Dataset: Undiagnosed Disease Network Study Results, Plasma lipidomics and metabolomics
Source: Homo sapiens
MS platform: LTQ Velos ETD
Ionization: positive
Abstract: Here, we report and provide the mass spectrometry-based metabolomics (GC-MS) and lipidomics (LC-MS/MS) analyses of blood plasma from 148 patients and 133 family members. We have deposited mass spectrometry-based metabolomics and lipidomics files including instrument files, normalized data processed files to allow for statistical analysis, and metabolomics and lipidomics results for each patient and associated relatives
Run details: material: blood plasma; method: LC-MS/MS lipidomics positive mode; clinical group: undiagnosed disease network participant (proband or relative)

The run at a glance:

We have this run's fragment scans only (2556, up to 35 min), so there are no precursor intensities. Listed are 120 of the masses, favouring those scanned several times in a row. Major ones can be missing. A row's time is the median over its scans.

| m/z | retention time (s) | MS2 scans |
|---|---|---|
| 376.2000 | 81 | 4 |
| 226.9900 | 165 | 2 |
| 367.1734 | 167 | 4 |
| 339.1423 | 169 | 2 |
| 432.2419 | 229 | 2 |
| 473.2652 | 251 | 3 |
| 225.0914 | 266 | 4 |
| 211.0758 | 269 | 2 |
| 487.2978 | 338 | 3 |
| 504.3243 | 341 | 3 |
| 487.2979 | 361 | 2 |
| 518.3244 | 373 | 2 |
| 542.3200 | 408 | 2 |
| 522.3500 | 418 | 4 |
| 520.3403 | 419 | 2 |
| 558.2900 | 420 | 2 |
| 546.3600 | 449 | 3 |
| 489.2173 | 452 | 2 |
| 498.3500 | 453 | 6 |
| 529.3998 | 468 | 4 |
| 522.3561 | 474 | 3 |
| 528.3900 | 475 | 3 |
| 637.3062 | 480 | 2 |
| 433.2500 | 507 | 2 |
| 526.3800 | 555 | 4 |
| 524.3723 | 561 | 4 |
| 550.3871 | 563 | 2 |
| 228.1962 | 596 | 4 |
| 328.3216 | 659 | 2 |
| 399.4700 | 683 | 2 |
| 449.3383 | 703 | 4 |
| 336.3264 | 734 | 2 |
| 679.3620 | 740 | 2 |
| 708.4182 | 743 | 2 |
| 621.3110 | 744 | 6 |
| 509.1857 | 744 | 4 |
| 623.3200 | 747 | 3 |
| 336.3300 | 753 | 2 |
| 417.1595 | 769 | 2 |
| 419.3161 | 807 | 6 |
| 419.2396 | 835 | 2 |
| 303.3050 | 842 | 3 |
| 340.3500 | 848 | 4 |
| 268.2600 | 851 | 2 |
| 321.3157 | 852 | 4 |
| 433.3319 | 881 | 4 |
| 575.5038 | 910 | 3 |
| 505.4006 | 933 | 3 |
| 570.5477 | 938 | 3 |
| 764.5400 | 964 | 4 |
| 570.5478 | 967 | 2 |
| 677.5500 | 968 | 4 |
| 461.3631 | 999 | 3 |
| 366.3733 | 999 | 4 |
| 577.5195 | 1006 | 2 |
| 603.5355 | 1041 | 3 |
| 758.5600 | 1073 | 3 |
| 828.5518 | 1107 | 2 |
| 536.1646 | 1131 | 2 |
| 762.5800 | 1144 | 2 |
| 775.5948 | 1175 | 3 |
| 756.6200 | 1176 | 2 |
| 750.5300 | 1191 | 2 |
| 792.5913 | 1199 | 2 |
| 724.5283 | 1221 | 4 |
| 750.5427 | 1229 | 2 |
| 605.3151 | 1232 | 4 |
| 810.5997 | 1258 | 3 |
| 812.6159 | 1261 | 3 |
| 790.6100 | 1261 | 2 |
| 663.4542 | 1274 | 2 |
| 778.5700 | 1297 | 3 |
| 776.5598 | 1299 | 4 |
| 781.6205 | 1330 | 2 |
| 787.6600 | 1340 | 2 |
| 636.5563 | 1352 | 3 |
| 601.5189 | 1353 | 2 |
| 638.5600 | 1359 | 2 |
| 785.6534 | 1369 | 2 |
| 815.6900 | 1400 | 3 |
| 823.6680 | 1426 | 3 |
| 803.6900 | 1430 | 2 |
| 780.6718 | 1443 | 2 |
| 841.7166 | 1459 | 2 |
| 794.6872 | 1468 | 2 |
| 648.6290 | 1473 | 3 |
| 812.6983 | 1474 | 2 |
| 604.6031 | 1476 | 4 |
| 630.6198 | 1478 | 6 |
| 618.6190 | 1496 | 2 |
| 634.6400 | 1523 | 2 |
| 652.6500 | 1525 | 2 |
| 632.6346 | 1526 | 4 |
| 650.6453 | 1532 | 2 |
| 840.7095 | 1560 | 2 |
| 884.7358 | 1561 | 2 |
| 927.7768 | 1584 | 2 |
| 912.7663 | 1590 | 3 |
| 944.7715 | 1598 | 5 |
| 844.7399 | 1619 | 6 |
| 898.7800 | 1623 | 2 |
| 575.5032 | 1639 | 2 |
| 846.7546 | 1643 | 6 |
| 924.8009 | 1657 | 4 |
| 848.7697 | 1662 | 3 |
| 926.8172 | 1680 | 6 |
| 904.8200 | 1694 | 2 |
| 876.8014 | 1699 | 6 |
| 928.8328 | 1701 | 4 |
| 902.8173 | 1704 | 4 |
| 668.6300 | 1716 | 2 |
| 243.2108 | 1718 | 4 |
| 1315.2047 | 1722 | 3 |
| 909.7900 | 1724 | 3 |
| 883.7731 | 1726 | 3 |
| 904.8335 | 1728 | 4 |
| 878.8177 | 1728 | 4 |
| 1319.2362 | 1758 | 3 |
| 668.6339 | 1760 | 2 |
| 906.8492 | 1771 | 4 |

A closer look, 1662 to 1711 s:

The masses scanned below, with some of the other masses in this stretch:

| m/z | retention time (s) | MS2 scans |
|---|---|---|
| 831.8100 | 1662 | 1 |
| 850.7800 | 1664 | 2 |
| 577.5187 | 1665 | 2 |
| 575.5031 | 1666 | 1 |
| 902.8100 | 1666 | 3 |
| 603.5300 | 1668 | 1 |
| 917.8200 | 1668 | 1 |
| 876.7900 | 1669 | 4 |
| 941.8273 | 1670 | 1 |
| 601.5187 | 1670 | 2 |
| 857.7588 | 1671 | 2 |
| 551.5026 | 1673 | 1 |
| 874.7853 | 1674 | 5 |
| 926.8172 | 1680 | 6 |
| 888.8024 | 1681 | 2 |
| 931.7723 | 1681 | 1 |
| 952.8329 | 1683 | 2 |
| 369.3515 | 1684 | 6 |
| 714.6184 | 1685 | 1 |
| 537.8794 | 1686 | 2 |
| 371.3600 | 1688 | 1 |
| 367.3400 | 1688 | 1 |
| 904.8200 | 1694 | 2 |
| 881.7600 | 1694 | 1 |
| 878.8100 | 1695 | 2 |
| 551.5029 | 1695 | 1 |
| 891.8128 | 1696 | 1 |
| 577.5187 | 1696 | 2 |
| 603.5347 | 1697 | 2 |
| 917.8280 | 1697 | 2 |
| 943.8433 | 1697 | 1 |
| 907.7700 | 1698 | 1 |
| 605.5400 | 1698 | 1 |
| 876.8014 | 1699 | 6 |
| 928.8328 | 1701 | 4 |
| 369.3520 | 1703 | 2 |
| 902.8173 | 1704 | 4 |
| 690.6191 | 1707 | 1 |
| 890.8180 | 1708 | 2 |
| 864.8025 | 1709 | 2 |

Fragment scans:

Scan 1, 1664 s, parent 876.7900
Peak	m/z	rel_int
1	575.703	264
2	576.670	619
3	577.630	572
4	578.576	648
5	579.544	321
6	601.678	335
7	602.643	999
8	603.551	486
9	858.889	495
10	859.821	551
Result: Best ion formula, uncertain: C55H104NO6+. What was isolated is the M+2 isotope of that ion.

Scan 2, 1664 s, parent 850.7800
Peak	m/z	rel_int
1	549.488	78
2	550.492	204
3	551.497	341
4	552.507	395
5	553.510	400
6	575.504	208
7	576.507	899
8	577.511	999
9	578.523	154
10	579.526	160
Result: Best ion formula, uncertain: C53H102NO6+. What was isolated is the M+2 isotope of that ion.

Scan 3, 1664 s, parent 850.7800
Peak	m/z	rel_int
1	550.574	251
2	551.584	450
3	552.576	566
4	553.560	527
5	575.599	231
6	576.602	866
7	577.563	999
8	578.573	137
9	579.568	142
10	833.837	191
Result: Best ion formula, uncertain: C53H102NO6+. What was isolated is the M+2 isotope of that ion.

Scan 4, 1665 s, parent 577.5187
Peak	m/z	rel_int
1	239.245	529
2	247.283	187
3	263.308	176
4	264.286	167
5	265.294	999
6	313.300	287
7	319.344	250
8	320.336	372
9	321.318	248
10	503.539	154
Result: The ion is C37H69O4+. A better scan would help confirm this.

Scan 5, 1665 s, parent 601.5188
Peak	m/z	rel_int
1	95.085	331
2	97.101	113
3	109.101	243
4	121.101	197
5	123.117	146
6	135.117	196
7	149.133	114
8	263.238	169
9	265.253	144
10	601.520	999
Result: C39H69O4+; most likely C39H70O5 as [M+H-H2O]+. No structure assigned.
Peaks:
- 601.520 = precursor
- 265.253 = C18H33O+
- 263.238 = C18H31O+
- 149.133 = C11H17+
- 135.117 = C10H15+
- 123.117 = C9H15+
- 121.101 = C9H13+
- 109.101 = C8H13+
- 97.101 = C7H13+
- 95.085 = C7H11+

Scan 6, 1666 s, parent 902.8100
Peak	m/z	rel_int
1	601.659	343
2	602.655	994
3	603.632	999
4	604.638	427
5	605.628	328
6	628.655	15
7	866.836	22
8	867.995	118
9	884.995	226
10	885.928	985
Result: Best ion formula, uncertain: C57H106NO6+. What was isolated is the M+2 isotope of that ion.

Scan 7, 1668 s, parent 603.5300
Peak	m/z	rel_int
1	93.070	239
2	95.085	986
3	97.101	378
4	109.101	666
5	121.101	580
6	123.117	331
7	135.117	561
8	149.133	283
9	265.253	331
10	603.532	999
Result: Tentative formulas, best first: C34H71N2O6+ 0.20. Small ions: 149.133 C11H17+, 135.117 C10H15+, 123.117 C9H15+, 121.101 C9H13+, 109.101 C8H13+, 97.101 C7H13+, 95.085 C7H11+, 93.070 C7H9+.

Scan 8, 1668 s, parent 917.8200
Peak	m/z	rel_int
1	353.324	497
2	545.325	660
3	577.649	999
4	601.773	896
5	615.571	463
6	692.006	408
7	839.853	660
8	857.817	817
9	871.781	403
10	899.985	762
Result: Mass differences fit C2H6O to 871.781.

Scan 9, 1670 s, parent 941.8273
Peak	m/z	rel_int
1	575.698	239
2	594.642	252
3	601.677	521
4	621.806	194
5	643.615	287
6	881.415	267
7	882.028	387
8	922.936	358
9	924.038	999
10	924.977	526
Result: Best ion formula, uncertain: C59H109N2O6+. This ion alone may not settle the call.

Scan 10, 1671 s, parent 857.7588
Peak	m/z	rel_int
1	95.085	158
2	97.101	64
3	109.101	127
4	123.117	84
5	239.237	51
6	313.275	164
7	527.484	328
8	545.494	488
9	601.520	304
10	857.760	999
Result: C55H101O6+; most likely C55H100O6 as [M+H]+. No structure assigned.
Peaks:
- 857.760 = precursor
- 601.520 = C39H69O4+
- 545.494 = C36H65O3+
- 527.484 = C36H63O2+
- 313.275 = C19H37O3+
- 239.237 = C16H31O+
- 123.117 = C9H15+
- 109.101 = C8H13+
- 97.101 = C7H13+
- 95.085 = C7H11+

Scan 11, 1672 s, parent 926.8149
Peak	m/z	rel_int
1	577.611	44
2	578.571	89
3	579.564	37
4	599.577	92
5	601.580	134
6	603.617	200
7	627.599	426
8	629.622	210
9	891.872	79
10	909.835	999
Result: The ion is C59H108NO6+. A better scan would help confirm this. Much of the strong signal is not assigned to this ion.

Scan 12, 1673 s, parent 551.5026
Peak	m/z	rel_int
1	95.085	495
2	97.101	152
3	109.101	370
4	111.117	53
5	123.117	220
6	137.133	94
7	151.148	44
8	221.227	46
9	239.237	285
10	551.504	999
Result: The ion is C35H67O4+. Class: Glycerolipids.
Peaks:
- 551.504 = precursor
- 239.237 = C16H31O+
- 221.227 = C16H29+
- 151.148 = C11H19+
- 137.133 = C10H17+
- 123.117 = C9H15+
- 111.117 = C8H15+
- 109.101 = C8H13+
- 97.101 = C7H13+
- 95.085 = C7H11+

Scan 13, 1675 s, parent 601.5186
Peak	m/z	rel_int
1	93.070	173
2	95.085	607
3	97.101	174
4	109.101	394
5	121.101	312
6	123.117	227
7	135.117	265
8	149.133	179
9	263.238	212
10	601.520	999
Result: C39H69O4+; most likely C39H70O5 as [M+H-H2O]+. No structure assigned.
Peaks:
- 601.520 = precursor
- 263.238 = C18H31O+
- 149.133 = C11H17+
- 135.117 = C10H15+
- 123.117 = C9H15+
- 121.101 = C9H13+
- 109.101 = C8H13+
- 97.101 = C7H13+
- 95.085 = C7H11+
- 93.070 = C7H9+

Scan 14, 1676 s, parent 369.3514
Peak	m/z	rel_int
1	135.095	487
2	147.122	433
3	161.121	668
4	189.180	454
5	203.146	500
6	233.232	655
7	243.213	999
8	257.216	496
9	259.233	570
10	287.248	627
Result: Best ion formula, uncertain: C27H45+. A better scan would help confirm this. Much of the strong signal is not assigned to this ion.

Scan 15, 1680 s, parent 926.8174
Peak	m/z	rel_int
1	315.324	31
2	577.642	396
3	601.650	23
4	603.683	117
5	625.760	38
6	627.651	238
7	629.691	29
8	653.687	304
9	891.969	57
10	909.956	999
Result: Best ion formula, uncertain: C59H108NO6+. A better scan would help confirm this.

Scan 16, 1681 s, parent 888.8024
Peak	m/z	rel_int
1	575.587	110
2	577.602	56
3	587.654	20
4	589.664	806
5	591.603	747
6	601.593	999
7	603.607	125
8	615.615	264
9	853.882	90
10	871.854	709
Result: Best ion formula, uncertain: C56H106NO6+.
Peaks:
- 603.607 = C41H79O2+
- 601.593 = C41H77O2+
- 589.664 = C42H85+

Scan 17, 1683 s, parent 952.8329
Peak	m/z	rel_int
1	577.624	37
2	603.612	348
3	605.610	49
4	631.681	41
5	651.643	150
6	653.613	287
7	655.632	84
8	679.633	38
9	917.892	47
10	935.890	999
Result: The ion is C61H110NO6+. A better scan would help confirm this. Much of the strong signal is not assigned to this ion.

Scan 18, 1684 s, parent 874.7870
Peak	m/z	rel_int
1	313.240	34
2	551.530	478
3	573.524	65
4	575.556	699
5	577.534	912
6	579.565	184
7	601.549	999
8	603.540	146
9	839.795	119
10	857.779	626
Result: Best ion formula, uncertain: C55H104NO6+.

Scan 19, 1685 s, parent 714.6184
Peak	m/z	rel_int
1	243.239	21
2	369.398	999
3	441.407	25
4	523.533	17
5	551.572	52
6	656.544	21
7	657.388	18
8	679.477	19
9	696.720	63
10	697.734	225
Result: Best ion formula, uncertain: C49H80NO2+. A better scan would help confirm this.

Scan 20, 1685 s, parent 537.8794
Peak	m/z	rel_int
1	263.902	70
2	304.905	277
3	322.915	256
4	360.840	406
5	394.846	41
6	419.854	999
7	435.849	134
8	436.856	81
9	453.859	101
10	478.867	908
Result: Likely inorganic or metal-containing ion.

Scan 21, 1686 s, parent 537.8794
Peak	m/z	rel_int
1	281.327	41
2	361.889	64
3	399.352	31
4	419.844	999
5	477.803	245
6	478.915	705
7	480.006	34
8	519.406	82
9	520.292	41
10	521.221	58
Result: Likely inorganic or metal-containing ion.

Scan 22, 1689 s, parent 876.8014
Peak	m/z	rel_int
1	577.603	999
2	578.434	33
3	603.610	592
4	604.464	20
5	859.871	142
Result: The ion is C55H106NO6+. A better scan would help confirm this.

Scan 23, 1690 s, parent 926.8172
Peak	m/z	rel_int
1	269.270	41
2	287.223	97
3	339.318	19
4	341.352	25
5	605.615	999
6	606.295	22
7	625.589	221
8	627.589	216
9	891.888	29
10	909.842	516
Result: Best ion formula, uncertain: C59H108NO6+. A better scan would help confirm this.

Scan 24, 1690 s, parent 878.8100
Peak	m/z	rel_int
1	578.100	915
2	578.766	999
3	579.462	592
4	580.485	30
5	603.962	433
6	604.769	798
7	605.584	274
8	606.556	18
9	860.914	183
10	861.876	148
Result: Best ion formula, uncertain: C55H106NO6+. What was isolated is the M+2 isotope of that ion.

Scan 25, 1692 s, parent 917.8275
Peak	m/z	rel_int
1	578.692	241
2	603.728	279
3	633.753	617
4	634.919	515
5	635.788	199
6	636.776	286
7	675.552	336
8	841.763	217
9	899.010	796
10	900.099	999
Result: Best ion formula, uncertain: C57H109N2O6+. This ion alone may not settle the call.

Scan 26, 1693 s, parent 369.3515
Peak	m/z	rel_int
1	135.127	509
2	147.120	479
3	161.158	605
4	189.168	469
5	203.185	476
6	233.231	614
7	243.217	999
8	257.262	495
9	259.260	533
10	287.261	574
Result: Best ion formula, uncertain: C27H45+. A better scan would help confirm this. Much of the strong signal is not assigned to this ion.

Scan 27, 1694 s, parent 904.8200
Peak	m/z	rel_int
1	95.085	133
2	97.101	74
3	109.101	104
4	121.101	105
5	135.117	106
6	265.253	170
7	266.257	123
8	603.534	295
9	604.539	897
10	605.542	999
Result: Best ion formula, uncertain: C57H108NO6+. What was isolated is the M+2 isotope of that ion.

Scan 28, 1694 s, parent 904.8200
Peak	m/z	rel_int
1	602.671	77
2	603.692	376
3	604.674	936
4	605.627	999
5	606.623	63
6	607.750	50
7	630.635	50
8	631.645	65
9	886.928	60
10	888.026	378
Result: Best ion formula, uncertain: C57H108NO6+. What was isolated is the M+2 isotope of that ion.

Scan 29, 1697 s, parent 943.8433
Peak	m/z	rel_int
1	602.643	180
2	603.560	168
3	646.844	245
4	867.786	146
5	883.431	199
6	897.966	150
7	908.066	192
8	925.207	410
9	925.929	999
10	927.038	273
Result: Best ion formula, uncertain: C59H111N2O6+. This ion alone may not settle the call. Much of the strong signal is not assigned to this ion.

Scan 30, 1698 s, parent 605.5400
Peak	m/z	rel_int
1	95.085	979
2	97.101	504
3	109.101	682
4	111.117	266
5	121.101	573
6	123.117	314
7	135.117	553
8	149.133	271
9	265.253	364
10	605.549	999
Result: Small ions: 149.133 C11H17+, 135.117 C10H15+, 123.117 C9H15+, 121.101 C9H13+, 111.117 C8H15+, 109.101 C8H13+, 97.101 C7H13+, 95.085 C7H11+.

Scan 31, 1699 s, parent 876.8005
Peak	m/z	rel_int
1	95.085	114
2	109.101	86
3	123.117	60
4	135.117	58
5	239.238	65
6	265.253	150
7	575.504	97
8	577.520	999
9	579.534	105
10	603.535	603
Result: triacylglycerol; TG 52:2; C55H102O6; [M+NH4]+.
Peaks:
- 603.535 = C39H71O4+
- 579.534 = C37H71O4+
- 577.520 = C37H69O4+
- 575.504 = C37H67O4+
- 265.253 = C18H33O+
- 239.238 = C16H31O+
- 135.117 = C10H15+
- 123.117 = C9H15+
- 109.101 = C8H13+
- 95.085 = C7H11+

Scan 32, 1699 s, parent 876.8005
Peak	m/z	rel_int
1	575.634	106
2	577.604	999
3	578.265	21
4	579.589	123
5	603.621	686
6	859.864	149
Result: Best ion formula, uncertain: C55H106NO6+. A better scan would help confirm this.

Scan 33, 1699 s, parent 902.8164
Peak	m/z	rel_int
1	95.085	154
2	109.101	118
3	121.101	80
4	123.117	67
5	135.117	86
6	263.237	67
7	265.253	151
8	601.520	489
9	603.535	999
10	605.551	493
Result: [M+NH4]+ of TG 54:3, C57H104O6 (rule-based lipid annotation).
Peaks:
- 605.551 = C39H73O4+
- 603.535 = C39H71O4+
- 601.520 = C39H69O4+
- 265.253 = C18H33O+
- 263.237 = C18H31O+
- 135.117 = C10H15+
- 123.117 = C9H15+
- 121.101 = C9H13+
- 109.101 = C8H13+
- 95.085 = C7H11+

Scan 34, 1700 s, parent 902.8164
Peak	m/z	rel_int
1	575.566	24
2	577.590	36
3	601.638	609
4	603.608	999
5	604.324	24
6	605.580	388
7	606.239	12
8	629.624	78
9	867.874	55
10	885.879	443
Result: Best ion formula, uncertain: C57H108NO6+.

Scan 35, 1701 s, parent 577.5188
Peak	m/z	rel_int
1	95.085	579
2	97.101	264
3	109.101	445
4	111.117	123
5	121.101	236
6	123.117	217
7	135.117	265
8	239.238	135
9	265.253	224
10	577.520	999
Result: The ion is C37H69O4+. Class: Glycerolipids.
Peaks:
- 577.520 = precursor
- 265.253 = C18H33O+
- 239.238 = C16H31O+
- 135.117 = C10H15+
- 123.117 = C9H15+
- 121.101 = C9H13+
- 111.117 = C8H15+
- 109.101 = C8H13+
- 97.101 = C7H13+
- 95.085 = C7H11+

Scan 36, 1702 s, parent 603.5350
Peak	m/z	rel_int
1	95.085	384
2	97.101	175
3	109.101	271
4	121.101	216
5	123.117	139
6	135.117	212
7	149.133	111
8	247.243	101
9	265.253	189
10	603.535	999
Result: The ion is C39H71O4+. Class: Glycerolipids.
Peaks:
- 603.535 = precursor
- 265.253 = C18H33O+
- 247.243 = C18H31+
- 149.133 = C11H17+
- 135.117 = C10H15+
- 123.117 = C9H15+
- 121.101 = C9H13+
- 109.101 = C8H13+
- 97.101 = C7H13+
- 95.085 = C7H11+

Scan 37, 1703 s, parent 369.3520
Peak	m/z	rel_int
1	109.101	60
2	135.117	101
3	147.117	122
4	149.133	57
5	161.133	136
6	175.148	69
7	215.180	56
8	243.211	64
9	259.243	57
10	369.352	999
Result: The ion is C27H45+. Class: Steroids and steroid derivatives.
Peaks:
- 369.352 = precursor
- 259.243 = C19H31+ (C8H14 lost)
- 243.211 = C18H27+ (C9H18 lost)
- 215.180 = C16H23+ (C11H22 lost)
- 175.148 = C13H19+ (C14H26 lost)
- 161.133 = C12H17+
- 149.133 = C11H17+
- 147.117 = C11H15+
- 135.117 = C10H15+
- 109.101 = C8H13+

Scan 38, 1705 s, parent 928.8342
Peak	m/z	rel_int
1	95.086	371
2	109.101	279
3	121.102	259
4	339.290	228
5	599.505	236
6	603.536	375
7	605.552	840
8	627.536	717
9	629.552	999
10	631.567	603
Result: triacylglycerol; TG 56:4; C59H106O6; [M+NH4]+.
Peaks:
- 631.567 = C41H75O4+
- 629.552 = C41H73O4+
- 627.536 = C41H71O4+
- 605.552 = C39H73O4+
- 603.536 = C39H71O4+
- 599.505 = C39H67O4+
- 339.290 = C21H39O3+
- 121.102 = C9H13+
- 109.101 = C8H13+
- 95.086 = C7H11+

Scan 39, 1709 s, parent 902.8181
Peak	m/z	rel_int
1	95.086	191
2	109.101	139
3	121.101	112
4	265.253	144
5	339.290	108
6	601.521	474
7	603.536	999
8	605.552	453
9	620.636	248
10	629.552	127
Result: The ion is C57H108NO6+. Class: Glycerolipids.
Peaks:
- 629.552 = C41H73O4+
- 620.636 = C41H82NO2+
- 605.552 = C39H73O4+
- 603.536 = C39H71O4+
- 601.521 = C39H69O4+
- 339.290 = C21H39O3+
- 265.253 = C18H33O+
- 121.101 = C9H13+
- 109.101 = C8H13+
- 95.086 = C7H11+

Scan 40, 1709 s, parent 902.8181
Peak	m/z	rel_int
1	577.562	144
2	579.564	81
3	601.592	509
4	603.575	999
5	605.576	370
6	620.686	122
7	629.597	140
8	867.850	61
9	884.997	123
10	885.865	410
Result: The ion is C57H108NO6+. Class: Glycerolipids.
Peaks:
- 603.575 = C40H75O3+
- 601.592 = C41H77O2+

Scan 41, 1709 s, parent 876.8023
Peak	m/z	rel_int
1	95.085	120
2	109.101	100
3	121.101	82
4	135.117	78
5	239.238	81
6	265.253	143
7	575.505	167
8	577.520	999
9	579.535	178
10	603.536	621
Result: Lipid: TG 52:2 (C55H102O6, [M+NH4]+). Only the total of carbons and double bonds is known.
Peaks:
- 603.536 = C39H71O4+
- 579.535 = C37H71O4+
- 577.520 = C37H69O4+
- 575.505 = C37H67O4+
- 265.253 = C18H33O+
- 239.238 = C16H31O+
- 135.117 = C10H15+
- 121.101 = C9H13+
- 109.101 = C8H13+
- 95.085 = C7H11+

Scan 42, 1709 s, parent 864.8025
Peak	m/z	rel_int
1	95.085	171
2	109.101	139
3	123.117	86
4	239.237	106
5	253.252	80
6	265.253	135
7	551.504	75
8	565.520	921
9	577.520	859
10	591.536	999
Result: triacylglycerol; TG 51:1; C54H102O6; [M+NH4]+.
Peaks:
- 591.536 = C38H71O4+
- 577.520 = C37H69O4+
- 565.520 = C36H69O4+
- 551.504 = C35H67O4+
- 265.253 = C18H33O+
- 253.252 = C17H33O+
- 239.237 = C16H31O+
- 123.117 = C9H15+
- 109.101 = C8H13+
- 95.085 = C7H11+

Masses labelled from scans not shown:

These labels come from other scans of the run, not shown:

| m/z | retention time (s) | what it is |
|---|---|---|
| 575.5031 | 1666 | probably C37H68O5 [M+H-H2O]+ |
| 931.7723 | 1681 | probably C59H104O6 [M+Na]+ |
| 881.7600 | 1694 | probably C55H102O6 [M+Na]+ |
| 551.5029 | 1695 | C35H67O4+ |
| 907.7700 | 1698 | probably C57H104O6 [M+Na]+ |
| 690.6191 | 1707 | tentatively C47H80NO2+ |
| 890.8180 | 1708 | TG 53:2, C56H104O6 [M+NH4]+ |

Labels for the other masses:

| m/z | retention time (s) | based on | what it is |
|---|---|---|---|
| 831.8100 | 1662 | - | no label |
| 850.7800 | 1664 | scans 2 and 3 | perhaps an isotope peak of C53H102NO6+ |
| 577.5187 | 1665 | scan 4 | probably C37H69O4+ |
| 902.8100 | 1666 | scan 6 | perhaps an isotope peak of C57H106NO6+ |
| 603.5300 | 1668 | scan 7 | no label |
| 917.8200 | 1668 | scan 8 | no label |
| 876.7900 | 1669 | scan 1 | perhaps an isotope peak of C55H104NO6+ |
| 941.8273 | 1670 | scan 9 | tentatively C59H109N2O6+ |
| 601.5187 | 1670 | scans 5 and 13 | probably C39H70O5 [M+H-H2O]+ |
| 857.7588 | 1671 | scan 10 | probably C55H100O6 [M+H]+ |
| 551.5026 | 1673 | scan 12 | C35H67O4+ |
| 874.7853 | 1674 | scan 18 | tentatively C55H104NO6+ |
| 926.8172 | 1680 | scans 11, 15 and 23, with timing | probably [M+NH4]+ of the molecule that gives 931.7723 (C59H104O6) |
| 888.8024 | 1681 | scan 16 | tentatively C56H106NO6+ |
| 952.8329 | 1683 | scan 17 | probably C61H110NO6+ (the spectrum may be mixed) |
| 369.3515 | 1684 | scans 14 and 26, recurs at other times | tentatively C27H45+ (the spectrum may be mixed) (perhaps background, or a peak's tail) |
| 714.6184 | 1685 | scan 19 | tentatively C49H80NO2+ |
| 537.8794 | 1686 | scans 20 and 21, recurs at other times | probably an inorganic or metal-containing ion (perhaps background, or a peak's tail) |
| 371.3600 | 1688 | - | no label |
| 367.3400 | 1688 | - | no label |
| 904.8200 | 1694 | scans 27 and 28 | perhaps an isotope peak of C57H108NO6+ |
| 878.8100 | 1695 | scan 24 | perhaps an isotope peak of C55H106NO6+ |
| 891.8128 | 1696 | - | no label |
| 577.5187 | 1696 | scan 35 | C37H69O4+ |
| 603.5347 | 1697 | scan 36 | C39H71O4+ |
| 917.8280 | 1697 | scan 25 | tentatively C57H109N2O6+ |
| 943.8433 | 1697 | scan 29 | tentatively C59H111N2O6+ (the spectrum may be mixed) |
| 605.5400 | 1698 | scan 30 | no label |
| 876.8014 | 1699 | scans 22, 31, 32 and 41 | TG 52:2, C55H102O6 [M+NH4]+ |
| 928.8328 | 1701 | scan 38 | TG 56:4, C59H106O6 [M+NH4]+ |
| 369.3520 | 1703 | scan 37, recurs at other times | C27H45+ (perhaps background, or a peak's tail) |
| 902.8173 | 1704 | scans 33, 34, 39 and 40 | TG 54:3, C57H104O6 [M+NH4]+ |
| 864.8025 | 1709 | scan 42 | TG 51:1, C54H102O6 [M+NH4]+ |

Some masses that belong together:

- At 1681 s, 2 masses probably come from one molecule, C59H104O6: 931.7723 [M+Na]+ and 926.8172 [M+NH4]+.